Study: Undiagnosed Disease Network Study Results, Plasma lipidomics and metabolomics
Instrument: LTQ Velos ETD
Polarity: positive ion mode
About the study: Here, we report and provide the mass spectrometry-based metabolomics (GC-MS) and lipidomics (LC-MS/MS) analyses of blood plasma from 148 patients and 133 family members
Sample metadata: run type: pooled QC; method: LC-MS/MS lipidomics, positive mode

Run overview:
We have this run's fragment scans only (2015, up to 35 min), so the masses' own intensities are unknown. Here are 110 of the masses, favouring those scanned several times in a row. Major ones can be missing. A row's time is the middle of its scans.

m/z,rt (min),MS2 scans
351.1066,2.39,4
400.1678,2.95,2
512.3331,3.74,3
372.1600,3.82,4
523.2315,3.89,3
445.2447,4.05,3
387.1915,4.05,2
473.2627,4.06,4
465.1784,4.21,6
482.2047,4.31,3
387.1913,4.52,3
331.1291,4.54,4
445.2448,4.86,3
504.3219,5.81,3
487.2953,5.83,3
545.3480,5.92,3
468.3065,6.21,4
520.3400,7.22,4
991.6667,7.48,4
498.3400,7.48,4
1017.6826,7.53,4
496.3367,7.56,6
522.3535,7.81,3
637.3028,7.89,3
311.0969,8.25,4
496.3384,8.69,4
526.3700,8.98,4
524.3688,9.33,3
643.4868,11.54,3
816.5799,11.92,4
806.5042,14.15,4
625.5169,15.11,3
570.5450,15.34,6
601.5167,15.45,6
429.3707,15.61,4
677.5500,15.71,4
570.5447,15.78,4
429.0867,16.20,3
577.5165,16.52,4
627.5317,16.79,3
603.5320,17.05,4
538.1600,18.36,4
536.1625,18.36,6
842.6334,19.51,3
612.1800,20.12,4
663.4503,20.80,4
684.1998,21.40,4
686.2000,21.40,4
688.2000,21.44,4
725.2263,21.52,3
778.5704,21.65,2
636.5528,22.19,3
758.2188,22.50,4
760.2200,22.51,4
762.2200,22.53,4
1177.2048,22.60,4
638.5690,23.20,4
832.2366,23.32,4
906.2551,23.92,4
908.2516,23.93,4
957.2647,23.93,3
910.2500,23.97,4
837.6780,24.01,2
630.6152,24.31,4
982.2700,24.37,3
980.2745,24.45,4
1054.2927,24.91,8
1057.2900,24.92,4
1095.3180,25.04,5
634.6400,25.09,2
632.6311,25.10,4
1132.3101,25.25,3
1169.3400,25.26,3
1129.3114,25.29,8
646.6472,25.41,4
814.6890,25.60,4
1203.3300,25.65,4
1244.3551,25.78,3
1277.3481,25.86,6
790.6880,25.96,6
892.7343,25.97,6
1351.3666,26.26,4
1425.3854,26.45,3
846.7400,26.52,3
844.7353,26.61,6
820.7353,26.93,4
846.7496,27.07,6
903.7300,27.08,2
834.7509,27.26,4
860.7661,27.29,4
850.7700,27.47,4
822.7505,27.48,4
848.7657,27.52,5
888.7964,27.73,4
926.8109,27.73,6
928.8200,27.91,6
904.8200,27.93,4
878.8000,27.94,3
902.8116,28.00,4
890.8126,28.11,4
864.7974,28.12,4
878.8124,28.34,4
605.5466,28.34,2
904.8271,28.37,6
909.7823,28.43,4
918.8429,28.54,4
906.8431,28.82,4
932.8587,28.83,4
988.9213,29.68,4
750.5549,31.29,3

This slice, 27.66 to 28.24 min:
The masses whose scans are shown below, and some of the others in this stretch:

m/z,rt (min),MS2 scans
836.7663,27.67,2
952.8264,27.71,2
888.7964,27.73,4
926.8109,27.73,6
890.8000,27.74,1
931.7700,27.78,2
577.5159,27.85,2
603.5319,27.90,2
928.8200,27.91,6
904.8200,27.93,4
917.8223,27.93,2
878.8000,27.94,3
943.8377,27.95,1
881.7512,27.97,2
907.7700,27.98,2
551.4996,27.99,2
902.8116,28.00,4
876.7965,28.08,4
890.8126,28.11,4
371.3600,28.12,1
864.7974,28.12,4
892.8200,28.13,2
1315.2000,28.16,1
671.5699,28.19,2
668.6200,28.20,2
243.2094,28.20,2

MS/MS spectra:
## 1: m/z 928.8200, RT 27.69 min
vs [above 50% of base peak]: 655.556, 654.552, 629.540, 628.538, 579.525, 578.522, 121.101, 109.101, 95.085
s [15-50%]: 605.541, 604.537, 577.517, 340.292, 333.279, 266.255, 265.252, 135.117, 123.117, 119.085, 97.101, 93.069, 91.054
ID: Composition C59H108NO6+; not identified further. Class: Glycerolipids. What was isolated is the M+2 isotope of that ion.

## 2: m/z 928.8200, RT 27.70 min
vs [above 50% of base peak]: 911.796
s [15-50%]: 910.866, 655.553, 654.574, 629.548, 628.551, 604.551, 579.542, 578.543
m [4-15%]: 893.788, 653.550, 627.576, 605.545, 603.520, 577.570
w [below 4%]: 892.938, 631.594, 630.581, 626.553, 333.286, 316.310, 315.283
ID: Best ion formula, uncertain: C59H108NO6+. What was isolated is the M+2 isotope of that ion.

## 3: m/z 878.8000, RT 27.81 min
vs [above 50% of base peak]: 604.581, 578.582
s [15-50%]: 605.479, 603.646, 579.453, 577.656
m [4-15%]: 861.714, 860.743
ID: Best ion formula, uncertain: C55H106NO6+. What was isolated is the M+2 isotope of that ion.

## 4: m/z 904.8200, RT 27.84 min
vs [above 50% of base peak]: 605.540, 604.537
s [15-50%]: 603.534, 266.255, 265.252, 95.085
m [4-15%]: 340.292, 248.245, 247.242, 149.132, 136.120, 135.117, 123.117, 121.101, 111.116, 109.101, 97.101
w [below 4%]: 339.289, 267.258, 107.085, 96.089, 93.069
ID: Composition C57H108NO6+; not identified further. What was isolated is the M+2 isotope of that ion.

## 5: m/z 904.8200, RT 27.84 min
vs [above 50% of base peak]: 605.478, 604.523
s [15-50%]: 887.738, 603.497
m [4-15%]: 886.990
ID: Best ion formula, uncertain: C57H108NO6+. What was isolated is the M+2 isotope of that ion.

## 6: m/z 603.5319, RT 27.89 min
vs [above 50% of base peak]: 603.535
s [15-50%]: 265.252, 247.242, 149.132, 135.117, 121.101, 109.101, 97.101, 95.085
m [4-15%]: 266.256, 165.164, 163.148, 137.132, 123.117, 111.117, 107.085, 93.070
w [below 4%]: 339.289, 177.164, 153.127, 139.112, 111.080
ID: Composition C39H71O4+; not identified further. Class: Glycerolipids.
Annotated peaks: 93.070 C7H9+; 95.085 C7H11+; 97.101 C7H13+; 107.085 C8H11+; 109.101 C8H13+; 111.080 C7H11O+; 111.117 C8H15+; 121.101 C9H13+; 123.117 C9H15+; 135.117 C10H15+; 137.132 C10H17+; 139.112 C9H15O+; 149.132 C11H17+; 153.127 C10H17O+; 163.148 C12H19+; 165.164 C12H21+; 177.164 C13H21+; 247.242 C18H31+; 265.252 C18H33O+; 339.289 C21H39O3+; 603.535 C39H71O4+ (precursor)

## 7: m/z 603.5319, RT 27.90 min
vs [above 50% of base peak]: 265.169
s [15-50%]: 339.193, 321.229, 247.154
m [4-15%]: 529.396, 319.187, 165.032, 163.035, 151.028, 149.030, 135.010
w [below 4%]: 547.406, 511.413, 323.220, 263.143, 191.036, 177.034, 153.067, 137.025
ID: Best ion formula, uncertain: C39H71O4+. This scan alone may not settle the call. Much of the strong signal is not assigned to this ion.

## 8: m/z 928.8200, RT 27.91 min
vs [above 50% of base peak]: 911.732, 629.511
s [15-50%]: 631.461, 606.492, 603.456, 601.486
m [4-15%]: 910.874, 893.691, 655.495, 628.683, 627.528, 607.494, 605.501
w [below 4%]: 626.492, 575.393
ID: Best ion formula, uncertain: C59H108NO6+. What was isolated is the M+2 isotope of that ion.

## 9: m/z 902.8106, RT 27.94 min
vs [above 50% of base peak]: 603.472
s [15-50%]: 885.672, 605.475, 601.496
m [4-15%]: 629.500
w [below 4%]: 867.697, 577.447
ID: Best ion formula, uncertain: C57H108NO6+. Much of the strong signal is not assigned to this ion.

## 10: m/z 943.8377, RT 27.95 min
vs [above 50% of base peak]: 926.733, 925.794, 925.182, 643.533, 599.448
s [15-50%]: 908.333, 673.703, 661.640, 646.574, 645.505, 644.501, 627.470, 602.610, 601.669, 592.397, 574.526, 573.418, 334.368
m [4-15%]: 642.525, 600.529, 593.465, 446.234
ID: Composition C59H111N2O6+; not identified further. Another ion of the same compound would help confirm this.

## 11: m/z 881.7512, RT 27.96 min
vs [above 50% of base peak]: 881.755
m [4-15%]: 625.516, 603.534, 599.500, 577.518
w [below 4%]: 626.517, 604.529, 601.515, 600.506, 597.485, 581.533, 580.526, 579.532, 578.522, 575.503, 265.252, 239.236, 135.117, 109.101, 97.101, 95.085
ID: C55H102NaO6+; most likely C55H102O6 as [M+Na]+. No structure assigned. Class: Glycerolipids.
Annotated peaks: 95.085 C7H11+; 109.101 C8H13+; 135.117 C10H15+; 239.236 C16H31O+; 265.252 C18H33O+; 575.503 C37H67O4+; 577.518 C37H69O4+; 597.485 C37H66NaO4+; 603.534 C39H71O4+; 625.516 C39H70NaO4+; 881.755 C55H102NaO6+ (precursor)

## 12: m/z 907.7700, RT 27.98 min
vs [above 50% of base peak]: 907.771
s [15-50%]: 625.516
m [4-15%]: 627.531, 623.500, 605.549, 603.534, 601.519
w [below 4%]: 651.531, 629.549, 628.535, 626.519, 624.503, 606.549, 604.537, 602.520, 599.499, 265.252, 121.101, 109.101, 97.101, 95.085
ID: C57H104NaO6+; most likely C57H104O6 as [M+Na]+. No structure assigned. Class: Glycerolipids.
Annotated peaks: 95.085 C7H11+; 109.101 C8H13+; 121.101 C9H13+; 265.252 C18H33O+; 601.519 C39H69O4+; 603.534 C39H71O4+; 623.500 C39H68NaO4+; 629.549 C41H73O4+; 651.531 C41H72NaO4+; 907.771 C57H104NaO6+ (precursor)

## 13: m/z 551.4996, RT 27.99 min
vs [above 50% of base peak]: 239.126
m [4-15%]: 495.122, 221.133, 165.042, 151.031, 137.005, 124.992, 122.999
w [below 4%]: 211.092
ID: Composition C35H67O4+; not identified further. This scan alone may not settle the call.

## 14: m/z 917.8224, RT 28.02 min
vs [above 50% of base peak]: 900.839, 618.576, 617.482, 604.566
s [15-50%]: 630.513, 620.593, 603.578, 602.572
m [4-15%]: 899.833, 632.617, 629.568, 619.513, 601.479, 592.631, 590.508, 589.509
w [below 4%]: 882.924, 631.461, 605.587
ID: Best ion formula, uncertain: C57H109N2O6+. Another ion of the same compound would help confirm this.

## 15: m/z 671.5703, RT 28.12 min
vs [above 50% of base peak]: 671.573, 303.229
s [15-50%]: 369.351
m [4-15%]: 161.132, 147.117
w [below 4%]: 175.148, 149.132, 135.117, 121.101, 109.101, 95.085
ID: C45H76O2, [M+Na]+: CE 18:2 or an isomer (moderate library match). (cholesteryl ester).
Annotated peaks: 121.101 C9H13+; 161.132 C12H17+; 303.229 C18H32NaO2+; 369.351 C27H45+; 671.573 C45H76NaO2+ (precursor)

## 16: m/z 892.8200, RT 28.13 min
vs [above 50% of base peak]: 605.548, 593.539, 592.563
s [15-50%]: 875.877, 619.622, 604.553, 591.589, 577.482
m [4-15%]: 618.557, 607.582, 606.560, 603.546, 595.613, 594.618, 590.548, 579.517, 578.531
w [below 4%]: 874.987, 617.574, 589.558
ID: Best ion formula, uncertain: C56H108NO6+. What was isolated is the M+2 isotope of that ion.

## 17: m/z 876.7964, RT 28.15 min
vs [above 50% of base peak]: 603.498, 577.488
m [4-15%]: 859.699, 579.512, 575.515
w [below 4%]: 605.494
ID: Composition C55H106NO6+; not identified further. This scan alone may not settle the call.

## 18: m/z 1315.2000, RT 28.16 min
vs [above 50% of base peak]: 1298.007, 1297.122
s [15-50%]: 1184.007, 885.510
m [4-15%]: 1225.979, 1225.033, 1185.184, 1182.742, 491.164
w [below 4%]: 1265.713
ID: Composition C90H156NO4+; not identified further. Another ion of the same compound would help confirm this. Much of the strong signal is not assigned to this ion.

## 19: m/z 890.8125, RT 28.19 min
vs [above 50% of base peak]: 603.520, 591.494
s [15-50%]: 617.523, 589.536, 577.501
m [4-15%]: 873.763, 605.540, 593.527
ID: Composition C56H108NO6+; not identified further. Class: Glycerolipids. This scan alone may not settle the call.
Annotated peaks: 589.536 C35H73O6+; 591.494 C37H67O5+; 603.520 C38H69NO4+•

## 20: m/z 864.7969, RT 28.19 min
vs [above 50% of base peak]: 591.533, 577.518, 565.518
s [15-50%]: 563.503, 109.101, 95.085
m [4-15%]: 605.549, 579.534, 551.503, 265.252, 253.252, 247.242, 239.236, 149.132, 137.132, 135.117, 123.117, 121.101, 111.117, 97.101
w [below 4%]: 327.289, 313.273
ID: triacylglycerol; TG 51:1; C54H102O6; [M+NH4]+.
Annotated peaks: 95.085 C7H11+; 97.101 C7H13+; 109.101 C8H13+; 111.117 C8H15+; 121.101 C9H13+; 123.117 C9H15+; 135.117 C10H15+; 137.132 C10H17+; 149.132 C11H17+; 239.236 C16H31O+; 247.242 C18H31+; 253.252 C17H33O+; 265.252 C18H33O+; 551.503 C35H67O4+; 563.503 C36H67O4+; 565.518 C36H69O4+; 577.518 C37H69O4+; 579.534 C37H71O4+; 591.533 C38H71O4+; 605.549 C39H73O4+

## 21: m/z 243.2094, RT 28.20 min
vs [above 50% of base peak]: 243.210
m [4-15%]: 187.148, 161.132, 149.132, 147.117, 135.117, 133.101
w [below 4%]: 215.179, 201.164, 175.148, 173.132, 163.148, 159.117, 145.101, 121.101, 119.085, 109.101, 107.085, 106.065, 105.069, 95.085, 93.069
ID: Composition C18H27+; not identified further.
Annotated peaks: 93.069 C7H9+; 95.085 C7H11+; 105.069 C8H9+; 107.085 C8H11+; 109.101 C8H13+; 119.085 C9H11+; 121.101 C9H13+; 133.101 C10H13+; 135.117 C10H15+; 145.101 C11H13+ loss of C7H14; 147.117 C11H15+ loss of C7H12; 149.132 C11H17+ loss of C7H10; 159.117 C12H15+ loss of C6H12; 161.132 C12H17+ loss of C6H10; 163.148 C12H19+ loss of C6H8; 173.132 C13H17+ loss of C5H10; 175.148 C13H19+ loss of C5H8; 187.148 C14H19+ loss of C4H8; 201.164 C15H21+ loss of C3H6; 215.179 C16H23+ loss of C2H4; 243.210 C18H27+ (precursor)

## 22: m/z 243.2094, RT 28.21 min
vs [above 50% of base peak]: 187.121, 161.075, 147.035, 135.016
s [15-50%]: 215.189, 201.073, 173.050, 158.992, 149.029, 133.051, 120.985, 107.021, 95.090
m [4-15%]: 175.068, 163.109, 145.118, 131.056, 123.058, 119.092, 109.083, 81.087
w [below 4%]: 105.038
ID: Composition C18H27+; not identified further. This scan alone may not settle the call. Much of the strong signal is not assigned to this ion.

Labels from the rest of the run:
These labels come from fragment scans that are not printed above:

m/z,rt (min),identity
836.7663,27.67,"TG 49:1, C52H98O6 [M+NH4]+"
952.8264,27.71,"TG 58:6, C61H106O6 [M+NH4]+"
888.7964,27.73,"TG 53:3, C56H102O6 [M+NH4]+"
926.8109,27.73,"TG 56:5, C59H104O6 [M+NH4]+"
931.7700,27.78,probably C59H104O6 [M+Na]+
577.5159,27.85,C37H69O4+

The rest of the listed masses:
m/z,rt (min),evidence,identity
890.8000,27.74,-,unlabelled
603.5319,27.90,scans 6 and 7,C39H71O4+
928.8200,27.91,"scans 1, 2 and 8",perhaps an isotope peak of C59H108NO6+
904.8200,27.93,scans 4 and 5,perhaps an isotope peak of C57H108NO6+
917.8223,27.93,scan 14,tentatively C57H109N2O6+
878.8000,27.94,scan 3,perhaps an isotope peak of C55H106NO6+
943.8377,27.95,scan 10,probably C59H111N2O6+
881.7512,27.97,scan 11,probably C55H102O6 [M+Na]+
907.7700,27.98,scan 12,probably C57H104O6 [M+Na]+
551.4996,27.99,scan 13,probably C35H67O4+
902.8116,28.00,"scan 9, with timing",probably [M+NH4]+ of the molecule that gives 907.7700 (C57H104O6)
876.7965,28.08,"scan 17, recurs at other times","probably C55H106NO6+ (perhaps background, or a peak's tail)"
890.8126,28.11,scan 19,probably C56H108NO6+
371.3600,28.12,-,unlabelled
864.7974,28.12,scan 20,"TG 51:1, C54H102O6 [M+NH4]+"
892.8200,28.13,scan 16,perhaps an isotope peak of C56H108NO6+
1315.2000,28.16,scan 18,probably C90H156NO4+ (the spectrum may be mixed)
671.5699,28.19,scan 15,"tentatively CE 18:2 or an isomer, C45H76O2 [M+Na]+"
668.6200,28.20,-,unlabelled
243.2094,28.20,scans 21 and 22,C18H27+

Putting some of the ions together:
- At 27.98 min, 2 masses probably come from one molecule, C57H104O6: 907.7700 [M+Na]+ and 902.8116 [M+NH4]+.